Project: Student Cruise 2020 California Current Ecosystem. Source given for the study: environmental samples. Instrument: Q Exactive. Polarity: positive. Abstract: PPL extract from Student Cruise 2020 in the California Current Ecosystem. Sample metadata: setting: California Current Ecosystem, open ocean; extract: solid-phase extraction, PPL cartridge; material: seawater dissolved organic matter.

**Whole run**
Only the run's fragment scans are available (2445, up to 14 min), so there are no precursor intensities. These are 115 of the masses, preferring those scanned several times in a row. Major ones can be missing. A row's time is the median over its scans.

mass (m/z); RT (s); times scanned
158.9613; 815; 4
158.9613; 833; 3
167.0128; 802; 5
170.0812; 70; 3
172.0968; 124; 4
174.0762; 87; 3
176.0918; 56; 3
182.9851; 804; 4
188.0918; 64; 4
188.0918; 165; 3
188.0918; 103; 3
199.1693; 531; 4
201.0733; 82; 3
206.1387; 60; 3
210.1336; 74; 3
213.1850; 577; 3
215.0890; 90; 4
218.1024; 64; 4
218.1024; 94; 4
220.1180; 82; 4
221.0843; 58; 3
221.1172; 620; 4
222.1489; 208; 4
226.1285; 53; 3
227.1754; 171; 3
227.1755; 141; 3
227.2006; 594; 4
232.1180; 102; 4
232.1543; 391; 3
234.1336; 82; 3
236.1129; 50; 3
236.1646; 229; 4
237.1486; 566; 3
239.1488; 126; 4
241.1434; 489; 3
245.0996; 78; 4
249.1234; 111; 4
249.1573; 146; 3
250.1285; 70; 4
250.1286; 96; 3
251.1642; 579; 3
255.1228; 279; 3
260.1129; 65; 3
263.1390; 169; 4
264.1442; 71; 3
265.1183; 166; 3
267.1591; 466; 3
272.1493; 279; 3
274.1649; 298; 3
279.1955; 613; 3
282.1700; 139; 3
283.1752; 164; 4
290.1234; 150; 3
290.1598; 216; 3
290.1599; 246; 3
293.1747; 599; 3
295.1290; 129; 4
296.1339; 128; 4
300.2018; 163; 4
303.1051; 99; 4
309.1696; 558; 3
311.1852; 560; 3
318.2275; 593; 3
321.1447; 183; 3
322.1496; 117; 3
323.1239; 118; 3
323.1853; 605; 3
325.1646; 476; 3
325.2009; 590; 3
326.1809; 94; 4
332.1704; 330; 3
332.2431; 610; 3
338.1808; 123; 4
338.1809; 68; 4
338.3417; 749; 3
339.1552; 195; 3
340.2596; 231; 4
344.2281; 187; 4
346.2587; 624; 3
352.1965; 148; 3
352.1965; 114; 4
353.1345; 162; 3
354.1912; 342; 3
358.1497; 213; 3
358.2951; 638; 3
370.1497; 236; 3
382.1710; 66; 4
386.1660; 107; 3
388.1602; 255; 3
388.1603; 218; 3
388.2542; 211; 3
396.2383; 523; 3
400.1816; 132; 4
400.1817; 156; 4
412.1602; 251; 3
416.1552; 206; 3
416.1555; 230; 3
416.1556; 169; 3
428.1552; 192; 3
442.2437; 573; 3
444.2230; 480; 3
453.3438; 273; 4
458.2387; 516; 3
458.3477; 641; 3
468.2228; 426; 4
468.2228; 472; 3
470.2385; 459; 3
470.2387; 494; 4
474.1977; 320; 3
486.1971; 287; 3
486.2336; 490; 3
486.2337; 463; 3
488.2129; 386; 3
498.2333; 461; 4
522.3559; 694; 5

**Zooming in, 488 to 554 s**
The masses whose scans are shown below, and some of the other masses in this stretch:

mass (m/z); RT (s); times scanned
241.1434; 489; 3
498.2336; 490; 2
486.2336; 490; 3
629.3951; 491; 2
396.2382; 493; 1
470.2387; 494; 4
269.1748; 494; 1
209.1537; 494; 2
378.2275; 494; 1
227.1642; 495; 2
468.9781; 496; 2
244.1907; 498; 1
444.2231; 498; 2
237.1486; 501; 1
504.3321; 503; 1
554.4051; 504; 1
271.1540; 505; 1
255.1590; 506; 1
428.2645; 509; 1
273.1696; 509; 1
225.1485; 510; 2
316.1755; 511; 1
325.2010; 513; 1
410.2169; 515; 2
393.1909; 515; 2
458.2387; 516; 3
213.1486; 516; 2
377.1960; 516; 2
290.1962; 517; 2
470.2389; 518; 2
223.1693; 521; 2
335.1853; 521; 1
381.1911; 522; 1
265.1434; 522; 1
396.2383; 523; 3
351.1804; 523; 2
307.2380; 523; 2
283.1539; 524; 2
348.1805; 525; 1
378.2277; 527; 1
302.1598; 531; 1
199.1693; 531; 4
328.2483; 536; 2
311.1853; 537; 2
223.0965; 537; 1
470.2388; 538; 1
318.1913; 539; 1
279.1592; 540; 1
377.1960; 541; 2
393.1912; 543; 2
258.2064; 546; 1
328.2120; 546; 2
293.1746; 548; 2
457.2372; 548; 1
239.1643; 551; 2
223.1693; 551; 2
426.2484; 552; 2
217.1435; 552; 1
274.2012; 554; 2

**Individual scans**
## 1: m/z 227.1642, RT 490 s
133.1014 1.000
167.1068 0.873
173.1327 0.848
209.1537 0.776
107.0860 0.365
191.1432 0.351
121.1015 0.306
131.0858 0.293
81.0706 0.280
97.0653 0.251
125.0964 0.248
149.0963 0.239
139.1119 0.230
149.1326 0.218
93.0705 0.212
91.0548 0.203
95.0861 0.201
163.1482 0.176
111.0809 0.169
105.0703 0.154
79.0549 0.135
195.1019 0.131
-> Ion formula C13H23O3+; adduct and structure open. Confidence 1.00.
Annotated peaks:
209.1537 C13H21O2+ (H2O lost)
191.1432 C13H19O+ (2 H2O lost)
173.1327 C13H17+ (3 H2O lost)
167.1068 C10H15O2+ (C3H8O lost)
163.1482 C12H19+ (CH2O2 + H2O lost)
149.1326 C11H17+ (C2H6O3 lost)
149.0963 C10H13O+
139.1119 C9H15O+ (C4H8O2 lost)
133.1014 C10H13+
131.0858 C10H11+
125.0964 C8H13O+ (C5H10O2 lost)
121.1015 C9H13+ (C4H10O3 lost)
111.0809 C7H11O+ (C6H12O2 lost)
107.0860 C8H11+ (C5H12O3 lost)
105.0703 C8H9+
97.0653 C6H9O+ (C7H14O2 lost)
95.0861 C7H11+ (C6H12O3 lost)
93.0705 C7H9+ (C6H14O3 lost)
91.0548 C7H7+
81.0706 C6H9+ (C7H14O3 lost)
79.0549 C6H7+ (C7H16O3 lost)

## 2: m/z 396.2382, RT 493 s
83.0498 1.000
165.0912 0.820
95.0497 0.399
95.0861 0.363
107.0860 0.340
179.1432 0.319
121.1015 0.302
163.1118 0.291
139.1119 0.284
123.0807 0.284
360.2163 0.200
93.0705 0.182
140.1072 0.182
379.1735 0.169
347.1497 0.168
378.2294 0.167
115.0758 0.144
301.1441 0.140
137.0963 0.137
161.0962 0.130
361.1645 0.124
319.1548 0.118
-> Ion formula C21H34NO6+; adduct and structure open. Confidence 1.00.
Annotated peaks:
378.2294 C21H32NO5+ (H2O lost)
319.1548 C18H23O5+
301.1441 C18H21O4+
179.1432 C12H19O+
165.0912 C10H13O2+
163.1118 C11H15O+
161.0962 C11H13O+
140.1072 C8H14NO+
139.1119 C9H15O+
137.0963 C9H13O+
123.0807 C8H11O+
121.1015 C9H13+
115.0758 C6H11O2+
107.0860 C8H11+
95.0861 C7H11+
95.0497 C6H7O+
93.0705 C7H9+
83.0498 C5H7O+

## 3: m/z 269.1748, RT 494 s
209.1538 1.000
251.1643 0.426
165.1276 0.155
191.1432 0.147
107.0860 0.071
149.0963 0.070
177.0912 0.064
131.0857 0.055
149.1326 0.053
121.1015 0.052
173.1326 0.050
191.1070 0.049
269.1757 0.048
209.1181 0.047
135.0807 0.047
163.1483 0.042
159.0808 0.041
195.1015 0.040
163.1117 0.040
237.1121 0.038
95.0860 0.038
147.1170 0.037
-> Ion C15H25O4+, likely [M+H]+ of C15H24O4; structure open. Confidence 0.93.
Annotated peaks:
269.1757 C15H25O4+ (precursor)
251.1643 C15H23O3+ (H2O lost)
209.1538 C13H21O2+ (C2H4O2 lost)
209.1181 C12H17O3+ (C3H8O lost)
191.1432 C13H19O+ (C2H6O3 lost)
191.1070 C12H15O2+
173.1326 C13H17+
165.1276 C11H17O+ (C4H8O3 lost)
163.1483 C12H19+ (C3H6O4 lost)
149.1326 C11H17+ (C4H8O4 lost)
149.0963 C10H13O+ (C5H12O3 lost)
135.0807 C9H11O+ (C6H14O3 lost)
131.0857 C10H11+
121.1015 C9H13+ (C6H12O4 lost)
107.0860 C8H11+ (C7H14O4 lost)

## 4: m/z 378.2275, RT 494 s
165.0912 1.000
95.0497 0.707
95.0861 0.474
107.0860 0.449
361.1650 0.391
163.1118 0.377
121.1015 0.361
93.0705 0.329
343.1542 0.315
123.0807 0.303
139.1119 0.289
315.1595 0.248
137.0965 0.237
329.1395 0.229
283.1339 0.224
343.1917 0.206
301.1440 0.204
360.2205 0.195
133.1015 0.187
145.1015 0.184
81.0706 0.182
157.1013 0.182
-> Ion formula C21H32NO5+; adduct and structure open. Confidence 0.97.
Annotated peaks:
343.1917 C21H27O4+ (H2O + NH3 lost)
315.1595 C19H23O4+
301.1440 C18H21O4+
283.1339 C18H19O3+
165.0912 C10H13O2+
163.1118 C11H15O+
157.1013 C12H13+
145.1015 C11H13+
139.1119 C9H15O+
137.0965 C9H13O+
133.1015 C10H13+
123.0807 C8H11O+
121.1015 C9H13+
107.0860 C8H11+
95.0861 C7H11+
95.0497 C6H7O+
93.0705 C7H9+
81.0706 C6H9+

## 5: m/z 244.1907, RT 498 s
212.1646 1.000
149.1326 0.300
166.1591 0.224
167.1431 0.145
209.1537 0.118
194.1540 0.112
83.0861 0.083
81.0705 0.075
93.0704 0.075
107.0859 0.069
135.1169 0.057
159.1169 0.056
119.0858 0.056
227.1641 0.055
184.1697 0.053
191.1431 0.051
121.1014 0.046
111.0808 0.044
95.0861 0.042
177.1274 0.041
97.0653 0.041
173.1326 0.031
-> Ion C13H26NO3+, likely [M+H]+ of C13H25NO3; structure open. Confidence 0.99.
Annotated peaks:
227.1641 C13H23O3+ (NH3 lost)
212.1646 C12H22NO2+ (CH4O lost)
209.1537 C13H21O2+ (H2O + NH3 lost)
194.1540 C12H20NO+
191.1431 C13H19O+ (2 H2O + NH3 lost)
184.1697 C11H22NO+ (C2H4O2 lost)
177.1274 C12H17O+
167.1431 C11H19O+ (C2H7NO2 lost)
166.1591 C11H20N+ (C2H6O3 lost)
159.1169 C12H15+
149.1326 C11H17+
135.1169 C10H15+
121.1014 C9H13+
119.0858 C9H11+
111.0808 C7H11O+ (C6H15NO2 lost)
107.0859 C8H11+
97.0653 C6H9O+ (C7H17NO2 lost)
95.0861 C7H11+ (C6H15NO3 lost)
93.0704 C7H9+
83.0861 C6H11+ (C7H15NO3 lost)
81.0705 C6H9+ (C7H17NO3 lost)

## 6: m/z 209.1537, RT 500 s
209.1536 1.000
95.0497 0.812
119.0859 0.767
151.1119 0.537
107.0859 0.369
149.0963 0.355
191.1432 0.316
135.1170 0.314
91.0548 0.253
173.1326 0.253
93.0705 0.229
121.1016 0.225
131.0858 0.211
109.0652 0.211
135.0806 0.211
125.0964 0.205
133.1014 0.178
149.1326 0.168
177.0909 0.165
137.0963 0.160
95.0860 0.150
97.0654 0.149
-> Ion formula C13H21O2+; adduct and structure open. Confidence 1.00.
Annotated peaks:
209.1536 C13H21O2+ (precursor)
191.1432 C13H19O+ (H2O lost)
173.1326 C13H17+ (2 H2O lost)
151.1119 C10H15O+ (C3H6O lost)
149.1326 C11H17+ (C2H4O2 lost)
149.0963 C10H13O+ (C3H8O lost)
137.0963 C9H13O+ (C4H8O lost)
135.1170 C10H15+ (C3H6O2 lost)
135.0806 C9H11O+ (C4H10O lost)
133.1014 C10H13+ (C3H8O2 lost)
131.0858 C10H11+
125.0964 C8H13O+ (C5H8O lost)
121.1016 C9H13+ (C4H8O2 lost)
119.0859 C9H11+ (C4H10O2 lost)
109.0652 C7H9O+ (C6H12O lost)
107.0859 C8H11+ (C5H10O2 lost)
97.0654 C6H9O+ (C7H12O lost)
95.0860 C7H11+ (C6H10O2 lost)
95.0497 C6H7O+ (C7H14O lost)
93.0705 C7H9+ (C6H12O2 lost)
91.0548 C7H7+ (C6H14O2 lost)

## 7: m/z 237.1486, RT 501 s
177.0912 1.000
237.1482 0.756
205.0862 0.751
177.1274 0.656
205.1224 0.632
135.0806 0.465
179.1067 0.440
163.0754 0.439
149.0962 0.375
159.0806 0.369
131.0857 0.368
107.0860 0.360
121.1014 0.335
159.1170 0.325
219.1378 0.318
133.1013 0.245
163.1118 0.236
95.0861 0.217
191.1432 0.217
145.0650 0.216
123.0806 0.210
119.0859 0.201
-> Ion formula C14H21O3+; adduct and structure open. Confidence 1.00.
Annotated peaks:
237.1482 C14H21O3+ (precursor)
219.1378 C14H19O2+ (H2O lost)
205.1224 C13H17O2+ (CH4O lost)
191.1432 C13H19O+ (CH2O2 lost)
179.1067 C11H15O2+ (C3H6O lost)
177.1274 C12H17O+ (C2H4O2 lost)
177.0912 C11H13O2+ (C3H8O lost)
163.1118 C11H15O+ (C3H6O2 lost)
163.0754 C10H11O2+ (C4H10O lost)
159.1170 C12H15+ (C2H6O3 lost)
159.0806 C11H11O+
149.0962 C10H13O+ (C4H8O2 lost)
135.0806 C9H11O+ (C5H10O2 lost)
133.1013 C10H13+ (C4H8O3 lost)
131.0857 C10H11+ (C4H10O3 lost)
123.0806 C8H11O+ (C6H10O2 lost)
121.1014 C9H13+ (C5H8O3 lost)
119.0859 C9H11+ (C5H10O3 lost)
107.0860 C8H11+ (C6H10O3 lost)
95.0861 C7H11+ (C7H10O3 lost)

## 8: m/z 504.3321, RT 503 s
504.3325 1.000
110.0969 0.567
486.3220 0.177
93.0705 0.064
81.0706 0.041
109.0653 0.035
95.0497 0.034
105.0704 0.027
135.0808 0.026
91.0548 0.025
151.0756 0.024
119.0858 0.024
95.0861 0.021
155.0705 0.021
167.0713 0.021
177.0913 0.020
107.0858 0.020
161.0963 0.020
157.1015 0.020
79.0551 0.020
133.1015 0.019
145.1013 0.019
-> Ion formula C29H46NO6+; adduct and structure open. Confidence 1.00.
Annotated peaks:
504.3325 C29H46NO6+ (precursor)
486.3220 C29H44NO5+ (H2O lost)
151.0756 C9H11O2+
135.0808 C9H11O+
119.0858 C9H11+
110.0969 C7H12N+
109.0653 C7H9O+
105.0704 C8H9+
95.0497 C6H7O+
93.0705 C7H9+
91.0548 C7H7+
81.0706 C6H9+

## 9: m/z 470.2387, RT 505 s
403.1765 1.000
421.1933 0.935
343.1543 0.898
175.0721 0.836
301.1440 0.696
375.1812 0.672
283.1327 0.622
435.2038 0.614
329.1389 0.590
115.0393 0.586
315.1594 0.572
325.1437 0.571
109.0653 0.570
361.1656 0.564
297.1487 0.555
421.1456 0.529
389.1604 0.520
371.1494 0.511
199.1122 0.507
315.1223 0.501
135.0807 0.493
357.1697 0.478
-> Ion C23H36NO9+, likely [M+NH4]+ of C23H32O9; structure open. Confidence 0.96.
Annotated peaks:
435.2038 C23H31O8+ (H2O + NH3 lost)
403.1765 C22H27O7+
389.1604 C21H25O7+
375.1812 C21H27O6+
371.1494 C21H23O6+
361.1656 C20H25O6+
343.1543 C20H23O5+
325.1437 C20H21O4+
199.1122 C14H15O+
135.0807 C9H11O+
115.0393 C5H7O3+
109.0653 C7H9O+

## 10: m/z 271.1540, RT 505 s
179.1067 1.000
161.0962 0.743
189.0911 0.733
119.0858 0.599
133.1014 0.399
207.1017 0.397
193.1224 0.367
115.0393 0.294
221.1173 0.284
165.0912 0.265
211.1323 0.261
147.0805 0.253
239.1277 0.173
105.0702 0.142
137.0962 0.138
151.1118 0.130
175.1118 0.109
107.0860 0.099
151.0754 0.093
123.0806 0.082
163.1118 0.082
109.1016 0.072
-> Ion C14H23O5+, likely [M+H]+ of C14H22O5; structure open. Confidence 0.90.
Annotated peaks:
239.1277 C13H19O4+ (CH4O lost)
221.1173 C13H17O3+
207.1017 C12H15O3+
193.1224 C12H17O2+ (C2H6O3 lost)
189.0911 C12H13O2+
179.1067 C11H15O2+ (C3H8O3 lost)
175.1118 C12H15O+
165.0912 C10H13O2+ (C4H10O3 lost)
163.1118 C11H15O+ (C3H8O4 lost)
161.0962 C11H13O+
151.1118 C10H15O+ (C4H8O4 lost)
151.0754 C9H11O2+ (C5H12O3 lost)
147.0805 C10H11O+
137.0962 C9H13O+ (C5H10O4 lost)
133.1014 C10H13+ (C4H10O5 lost)
123.0806 C8H11O+ (C6H12O4 lost)
119.0858 C9H11+ (C5H12O5 lost)
115.0393 C5H7O3+ (C9H16O2 lost)
109.1016 C8H13+ (C6H10O5 lost)
107.0860 C8H11+ (C6H12O5 lost)
105.0702 C8H9+ (C6H14O5 lost)

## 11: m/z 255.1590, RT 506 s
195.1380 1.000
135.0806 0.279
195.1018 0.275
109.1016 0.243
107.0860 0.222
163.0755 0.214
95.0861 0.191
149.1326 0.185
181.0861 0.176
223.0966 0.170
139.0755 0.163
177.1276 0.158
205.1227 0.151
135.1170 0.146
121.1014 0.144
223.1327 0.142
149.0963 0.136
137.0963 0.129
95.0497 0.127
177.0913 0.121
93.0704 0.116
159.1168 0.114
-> Ion C14H23O4+, likely [M+H]+ of C14H22O4; structure open. Confidence 0.85.
Annotated peaks:
223.1327 C13H19O3+ (CH4O lost)
205.1227 C13H17O2+
195.1380 C12H19O2+ (C2H4O2 lost)
195.1018 C11H15O3+ (C3H8O lost)
181.0861 C10H13O3+ (C4H10O lost)
177.1276 C12H17O+ (C2H6O3 lost)
177.0913 C11H13O2+
159.1168 C12H15+
149.1326 C11H17+ (C3H6O4 lost)
149.0963 C10H13O+ (C4H10O3 lost)
139.0755 C8H11O2+ (C6H12O2 lost)
137.0963 C9H13O+ (C5H10O3 lost)
135.1170 C10H15+ (C4H8O4 lost)
135.0806 C9H11O+ (C5H12O3 lost)
121.1014 C9H13+ (C5H10O4 lost)
109.1016 C8H13+ (C6H10O4 lost)
107.0860 C8H11+ (C6H12O4 lost)
95.0861 C7H11+ (C7H12O4 lost)
95.0497 C6H7O+ (C8H16O3 lost)
93.0704 C7H9+ (C7H14O4 lost)

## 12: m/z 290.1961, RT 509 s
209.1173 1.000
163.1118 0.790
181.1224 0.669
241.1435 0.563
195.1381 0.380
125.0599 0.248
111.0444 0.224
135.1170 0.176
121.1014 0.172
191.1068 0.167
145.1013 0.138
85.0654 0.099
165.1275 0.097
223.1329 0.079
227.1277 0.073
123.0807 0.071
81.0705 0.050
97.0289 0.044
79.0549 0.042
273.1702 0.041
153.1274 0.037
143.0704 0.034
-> Ion formula C14H28NO5+; adduct and structure open. Confidence 1.00.
Annotated peaks:
273.1702 C14H25O5+ (NH3 lost)
241.1435 C13H21O4+
227.1277 C12H19O4+
223.1329 C13H19O3+
209.1173 C12H17O3+
195.1381 C12H19O2+
191.1068 C12H15O2+
181.1224 C11H17O2+
165.1275 C11H17O+
163.1118 C11H15O+
145.1013 C11H13+
135.1170 C10H15+
125.0599 C7H9O2+
123.0807 C8H11O+
121.1014 C9H13+
111.0444 C6H7O2+
97.0289 C5H5O2+
85.0654 C5H9O+
81.0705 C6H9+
79.0549 C6H7+

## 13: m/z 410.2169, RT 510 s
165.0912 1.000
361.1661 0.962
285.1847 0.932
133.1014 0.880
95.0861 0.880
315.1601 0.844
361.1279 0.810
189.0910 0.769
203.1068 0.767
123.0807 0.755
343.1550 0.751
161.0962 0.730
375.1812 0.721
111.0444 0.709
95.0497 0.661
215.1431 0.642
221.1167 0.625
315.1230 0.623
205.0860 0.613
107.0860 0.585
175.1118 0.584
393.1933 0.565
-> Ion formula C21H32NO7+; adduct and structure open. Confidence 0.97.
Annotated peaks:
375.1812 C21H27O6+ (H2O + NH3 lost)
361.1661 C20H25O6+
343.1550 C20H23O5+
315.1601 C19H23O4+
315.1230 C18H19O5+
215.1431 C15H19O+ (C6H13NO6 lost)
205.0860 C12H13O3+
203.1068 C13H15O2+
189.0910 C12H13O2+
175.1118 C12H15O+
165.0912 C10H13O2+
161.0962 C11H13O+
133.1014 C10H13+
123.0807 C8H11O+
111.0444 C6H7O2+
107.0860 C8H11+
95.0861 C7H11+
95.0497 C6H7O+

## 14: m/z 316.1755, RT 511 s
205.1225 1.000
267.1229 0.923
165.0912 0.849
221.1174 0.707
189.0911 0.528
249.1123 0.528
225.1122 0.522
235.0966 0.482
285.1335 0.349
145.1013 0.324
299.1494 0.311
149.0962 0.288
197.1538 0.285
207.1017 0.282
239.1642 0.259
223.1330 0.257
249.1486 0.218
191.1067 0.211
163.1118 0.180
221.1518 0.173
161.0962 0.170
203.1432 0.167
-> Ion C15H26NO6+, likely [M+NH4]+ of C15H22O6; structure open. Confidence 0.98.
Annotated peaks:
299.1494 C15H23O6+ (NH3 lost)
285.1335 C14H21O6+ (CH5N lost)
267.1229 C14H19O5+
249.1123 C14H17O4+
239.1642 C14H23O3+ (CH3NO3 lost)
235.0966 C13H15O4+
225.1122 C12H17O4+ (C3H9NO2 lost)
223.1330 C13H19O3+ (C2H7NO3 lost)
221.1174 C13H17O3+
207.1017 C12H15O3+
205.1225 C13H17O2+
203.1432 C14H19O+
197.1538 C12H21O2+ (C3H5NO4 lost)
191.1067 C12H15O2+
189.0911 C12H13O2+
165.0912 C10H13O2+ (C5H13NO4 lost)
163.1118 C11H15O+ (C4H11NO5 lost)
161.0962 C11H13O+
149.0962 C10H13O+ (C5H13NO5 lost)
145.1013 C11H13+

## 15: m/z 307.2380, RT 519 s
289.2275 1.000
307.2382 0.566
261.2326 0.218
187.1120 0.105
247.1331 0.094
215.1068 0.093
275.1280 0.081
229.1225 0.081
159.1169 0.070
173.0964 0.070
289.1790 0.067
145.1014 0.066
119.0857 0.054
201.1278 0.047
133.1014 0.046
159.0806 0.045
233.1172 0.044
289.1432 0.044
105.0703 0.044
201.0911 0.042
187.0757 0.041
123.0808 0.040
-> Neutral losses: H2O to 289.2275, CH2O2 to 261.2326. Tentative formulas, best first: C18H31N2O2+, score 0.93. Top candidate: [M+H]+ of C18H30N2O2. Under C18H31N2O2+: assigned ions: 289.2275 C18H29N2O+, 261.2326 C17H29N2+, 159.1169 C12H15+, 159.0806 C11H11O+, 145.1014 C11H13+, 133.1014 C10H13+, 123.0808 C8H11O+, 119.0857 C9H11+, 105.0703 C8H9+.

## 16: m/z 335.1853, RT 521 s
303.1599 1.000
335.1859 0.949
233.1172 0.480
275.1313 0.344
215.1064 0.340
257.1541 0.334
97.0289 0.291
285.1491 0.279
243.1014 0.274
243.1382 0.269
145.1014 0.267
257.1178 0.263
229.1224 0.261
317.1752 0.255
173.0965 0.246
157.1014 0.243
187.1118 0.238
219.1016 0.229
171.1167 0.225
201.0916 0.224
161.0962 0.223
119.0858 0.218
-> Ion formula C19H27O5+; adduct and structure open. Confidence 1.00.
Annotated peaks:
335.1859 C19H27O5+ (precursor)
317.1752 C19H25O4+ (H2O lost)
303.1599 C18H23O4+ (CH4O lost)
285.1491 C18H21O3+
257.1541 C17H21O2+ (C2H6O3 lost)
257.1178 C16H17O3+
243.1382 C16H19O2+ (C3H8O3 lost)
233.1172 C14H17O3+ (C5H10O2 lost)
229.1224 C15H17O2+ (C4H10O3 lost)
219.1016 C13H15O3+ (C6H12O2 lost)
215.1064 C14H15O2+ (C5H12O3 lost)
201.0916 C13H13O2+ (C6H14O3 lost)
187.1118 C13H15O+ (C6H12O4 lost)
173.0965 C12H13O+ (C7H14O4 lost)
171.1167 C13H15+ (C6H12O5 lost)
161.0962 C11H13O+ (C8H14O4 lost)
157.1014 C12H13+ (C7H14O5 lost)
145.1014 C11H13+ (C8H14O5 lost)
119.0858 C9H11+
97.0289 C5H5O2+

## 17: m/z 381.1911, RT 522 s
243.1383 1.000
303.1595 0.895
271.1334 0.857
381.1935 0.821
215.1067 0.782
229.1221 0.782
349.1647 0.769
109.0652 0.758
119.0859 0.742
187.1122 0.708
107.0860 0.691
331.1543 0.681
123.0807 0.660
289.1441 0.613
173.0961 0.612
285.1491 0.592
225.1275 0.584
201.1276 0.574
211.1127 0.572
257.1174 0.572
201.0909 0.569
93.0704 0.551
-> Ion formula C20H29O7+; adduct and structure open. Confidence 1.00.
Annotated peaks:
381.1935 C20H29O7+ (precursor)
349.1647 C19H25O6+ (CH4O lost)
331.1543 C19H23O5+
303.1595 C18H23O4+ (C2H6O3 lost)
289.1441 C17H21O4+ (C3H8O3 lost)
285.1491 C18H21O3+
271.1334 C17H19O3+
243.1383 C16H19O2+ (C4H10O5 lost)
229.1221 C15H17O2+ (C5H12O5 lost)
215.1067 C14H15O2+ (C6H14O5 lost)
201.1276 C14H17O+ (C6H12O6 lost)
201.0909 C13H13O2+ (C7H16O5 lost)
187.1122 C13H15O+ (C7H14O6 lost)
173.0961 C12H13O+
123.0807 C8H11O+
119.0859 C9H11+
109.0652 C7H9O+
107.0860 C8H11+
93.0704 C7H9+

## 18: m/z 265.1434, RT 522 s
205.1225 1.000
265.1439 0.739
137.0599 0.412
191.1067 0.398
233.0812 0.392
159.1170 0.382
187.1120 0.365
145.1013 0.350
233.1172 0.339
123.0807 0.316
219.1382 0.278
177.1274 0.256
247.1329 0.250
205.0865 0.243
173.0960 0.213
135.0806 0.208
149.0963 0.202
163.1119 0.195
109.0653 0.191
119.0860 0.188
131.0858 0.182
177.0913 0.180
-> Ion formula C15H21O4+; adduct and structure open. Confidence 1.00.
Annotated peaks:
265.1439 C15H21O4+ (precursor)
247.1329 C15H19O3+ (H2O lost)
233.1172 C14H17O3+ (CH4O lost)
219.1382 C14H19O2+ (CH2O2 lost)
205.1225 C13H17O2+ (C2H4O2 lost)
205.0865 C12H13O3+ (C3H8O lost)
191.1067 C12H15O2+ (C3H6O2 lost)
187.1120 C13H15O+ (C2H6O3 lost)
177.1274 C12H17O+ (C3H4O3 lost)
177.0913 C11H13O2+ (C4H8O2 lost)
173.0960 C12H13O+ (C3H8O3 lost)
163.1119 C11H15O+ (C4H6O3 lost)
159.1170 C12H15+ (C3H6O4 lost)
149.0963 C10H13O+ (C5H8O3 lost)
145.1013 C11H13+ (C4H8O4 lost)
137.0599 C8H9O2+ (C7H12O2 lost)
135.0806 C9H11O+ (C6H10O3 lost)
131.0858 C10H11+ (C5H10O4 lost)
123.0807 C8H11O+ (C7H10O3 lost)
119.0860 C9H11+ (C6H10O4 lost)
109.0653 C7H9O+ (C8H12O3 lost)

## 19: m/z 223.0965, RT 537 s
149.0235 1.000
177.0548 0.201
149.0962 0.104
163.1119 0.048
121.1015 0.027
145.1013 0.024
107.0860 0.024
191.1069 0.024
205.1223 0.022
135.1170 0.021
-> Tentatively Diethyl phthalate, CCOC(=O)c1ccccc1C(=O)OCC or a related isomer (C12H14O4, [M+H]+). Confidence 0.59.
Annotated peaks:
177.0548 C10H9O3+ (C2H6O lost)
149.0962 C10H13O+ (C2H2O3 lost)
149.0235 C8H5O3+ (C4H10O lost)
Ranked candidates for C12H14O4 [M+H]+:
Diethyl phthalate, CCOC(=O)c1ccccc1C(=O)OCC (46%)
something else (54%)

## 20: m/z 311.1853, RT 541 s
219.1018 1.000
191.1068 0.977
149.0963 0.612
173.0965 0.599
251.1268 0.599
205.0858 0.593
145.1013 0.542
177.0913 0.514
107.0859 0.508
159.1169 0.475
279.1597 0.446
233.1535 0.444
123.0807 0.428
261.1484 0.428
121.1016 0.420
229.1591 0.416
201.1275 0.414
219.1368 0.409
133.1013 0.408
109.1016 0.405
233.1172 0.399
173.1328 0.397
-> Ion C17H27O5+, likely [M+H]+ of C17H26O5; structure open. Confidence 0.83.
Annotated peaks:
279.1597 C16H23O4+ (CH4O lost)
261.1484 C16H21O3+
233.1535 C15H21O2+ (C2H6O3 lost)
233.1172 C14H17O3+
229.1591 C16H21O+
201.1275 C14H17O+
191.1068 C12H15O2+ (C5H12O3 lost)
177.0913 C11H13O2+ (C6H14O3 lost)
173.1328 C13H17+ (C4H10O5 lost)
159.1169 C12H15+ (C5H12O5 lost)
149.0963 C10H13O+ (C7H14O4 lost)
145.1013 C11H13+ (C6H14O5 lost)
133.1013 C10H13+ (C7H14O5 lost)
123.0807 C8H11O+ (C9H16O4 lost)
121.1016 C9H13+ (C8H14O5 lost)
109.1016 C8H13+
107.0859 C8H11+

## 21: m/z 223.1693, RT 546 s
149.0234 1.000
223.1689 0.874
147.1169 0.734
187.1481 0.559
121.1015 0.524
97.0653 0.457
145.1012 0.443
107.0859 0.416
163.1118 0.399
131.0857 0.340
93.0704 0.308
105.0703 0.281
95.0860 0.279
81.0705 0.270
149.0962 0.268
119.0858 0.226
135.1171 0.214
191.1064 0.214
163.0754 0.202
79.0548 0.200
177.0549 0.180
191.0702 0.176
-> Ion formula C14H23O2+; adduct and structure open. Confidence 1.00.
Annotated peaks:
223.1689 C14H23O2+ (precursor)
187.1481 C14H19+ (2 H2O lost)
163.1118 C11H15O+ (C3H8O lost)
149.0962 C10H13O+ (C4H10O lost)
147.1169 C11H15+ (C3H8O2 lost)
145.1012 C11H13+
135.1171 C10H15+ (C4H8O2 lost)
121.1015 C9H13+ (C5H10O2 lost)
119.0858 C9H11+ (C5H12O2 lost)
107.0859 C8H11+ (C6H12O2 lost)
105.0703 C8H9+ (C6H14O2 lost)
97.0653 C6H9O+ (C8H14O lost)
95.0860 C7H11+ (C7H12O2 lost)
93.0704 C7H9+ (C7H14O2 lost)
81.0705 C6H9+ (C8H14O2 lost)
79.0548 C6H7+ (C8H16O2 lost)

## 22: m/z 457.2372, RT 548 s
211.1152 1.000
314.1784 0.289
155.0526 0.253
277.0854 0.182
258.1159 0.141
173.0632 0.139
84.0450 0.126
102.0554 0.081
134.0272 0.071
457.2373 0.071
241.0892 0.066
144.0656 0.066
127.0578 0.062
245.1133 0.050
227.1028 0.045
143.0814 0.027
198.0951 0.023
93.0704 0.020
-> Low-mass fragments fit 144.0656 C6H10NO3+, 102.0554 C4H8NO2+, 84.0450 C4H6NO+. Tentative formulas, best first: C22H37N2O6S+, score 0.35.

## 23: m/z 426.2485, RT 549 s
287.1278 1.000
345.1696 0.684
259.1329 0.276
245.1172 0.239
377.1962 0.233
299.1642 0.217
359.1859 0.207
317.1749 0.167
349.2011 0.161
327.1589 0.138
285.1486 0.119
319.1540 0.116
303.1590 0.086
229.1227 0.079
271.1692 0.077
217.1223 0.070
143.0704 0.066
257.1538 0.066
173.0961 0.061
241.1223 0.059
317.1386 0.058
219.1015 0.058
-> Ion C22H36NO7+, likely [M+NH4]+ of C22H32O7; structure open.

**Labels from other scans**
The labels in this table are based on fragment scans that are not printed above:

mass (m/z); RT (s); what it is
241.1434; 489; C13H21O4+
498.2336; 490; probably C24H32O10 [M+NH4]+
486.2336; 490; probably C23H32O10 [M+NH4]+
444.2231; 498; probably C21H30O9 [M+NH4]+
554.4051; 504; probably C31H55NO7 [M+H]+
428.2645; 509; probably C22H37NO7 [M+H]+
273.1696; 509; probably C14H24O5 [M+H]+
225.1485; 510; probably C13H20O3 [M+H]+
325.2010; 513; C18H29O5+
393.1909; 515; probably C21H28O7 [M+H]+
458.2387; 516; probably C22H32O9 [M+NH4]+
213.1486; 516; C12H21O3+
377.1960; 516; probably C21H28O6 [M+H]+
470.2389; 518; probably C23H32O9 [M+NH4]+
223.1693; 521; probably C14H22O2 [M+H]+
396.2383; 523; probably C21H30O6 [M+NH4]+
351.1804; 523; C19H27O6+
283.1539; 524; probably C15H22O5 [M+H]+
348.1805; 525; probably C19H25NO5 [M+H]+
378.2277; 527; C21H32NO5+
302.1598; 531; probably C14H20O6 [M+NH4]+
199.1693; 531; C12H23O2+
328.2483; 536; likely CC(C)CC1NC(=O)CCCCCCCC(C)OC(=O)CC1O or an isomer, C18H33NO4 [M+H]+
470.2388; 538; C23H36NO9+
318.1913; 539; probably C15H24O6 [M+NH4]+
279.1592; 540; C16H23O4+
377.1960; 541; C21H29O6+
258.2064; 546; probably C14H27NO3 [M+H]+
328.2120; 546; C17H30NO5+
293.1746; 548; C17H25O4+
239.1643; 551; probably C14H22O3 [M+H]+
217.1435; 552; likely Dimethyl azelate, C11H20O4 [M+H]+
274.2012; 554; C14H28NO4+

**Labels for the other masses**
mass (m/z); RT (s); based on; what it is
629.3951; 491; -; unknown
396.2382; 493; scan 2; C21H34NO6+
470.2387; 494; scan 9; probably C23H32O9 [M+NH4]+
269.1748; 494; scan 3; probably C15H24O4 [M+H]+
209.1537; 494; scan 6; C13H21O2+
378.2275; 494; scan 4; C21H32NO5+
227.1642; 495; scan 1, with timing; probably [M+H-NH3]+ of the molecule that gives 244.1907 (C13H25NO3)
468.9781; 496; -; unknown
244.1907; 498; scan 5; probably C13H25NO3 [M+H]+
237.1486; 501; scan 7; C14H21O3+
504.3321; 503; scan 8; C29H46NO6+
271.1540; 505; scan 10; probably C14H22O5 [M+H]+
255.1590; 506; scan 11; probably C14H22O4 [M+H]+
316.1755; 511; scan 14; probably C15H22O6 [M+NH4]+
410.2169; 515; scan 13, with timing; probably [M+NH4]+ of the molecule that gives 393.1909 (C21H28O7)
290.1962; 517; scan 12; C14H28NO5+
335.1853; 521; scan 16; C19H27O5+
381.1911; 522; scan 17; C20H29O7+
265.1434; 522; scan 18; C15H21O4+
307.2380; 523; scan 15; unknown
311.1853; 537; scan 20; probably C17H26O5 [M+H]+
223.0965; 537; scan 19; tentatively Diethyl phthalate or an isomer, C12H14O4 [M+H]+, usually a lab contaminant
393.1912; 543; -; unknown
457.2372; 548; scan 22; unknown
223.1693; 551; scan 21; C14H23O2+
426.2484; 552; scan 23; probably C22H32O7 [M+NH4]+

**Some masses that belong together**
- At 498 s, 2 masses probably come from one molecule, C13H25NO3: 244.1907 [M+H]+ and 227.1642 [M+H-NH3]+.
- At 515 s, 2 masses probably come from one molecule, C21H28O7: 393.1909 [M+H]+ and 410.2169 [M+NH4]+.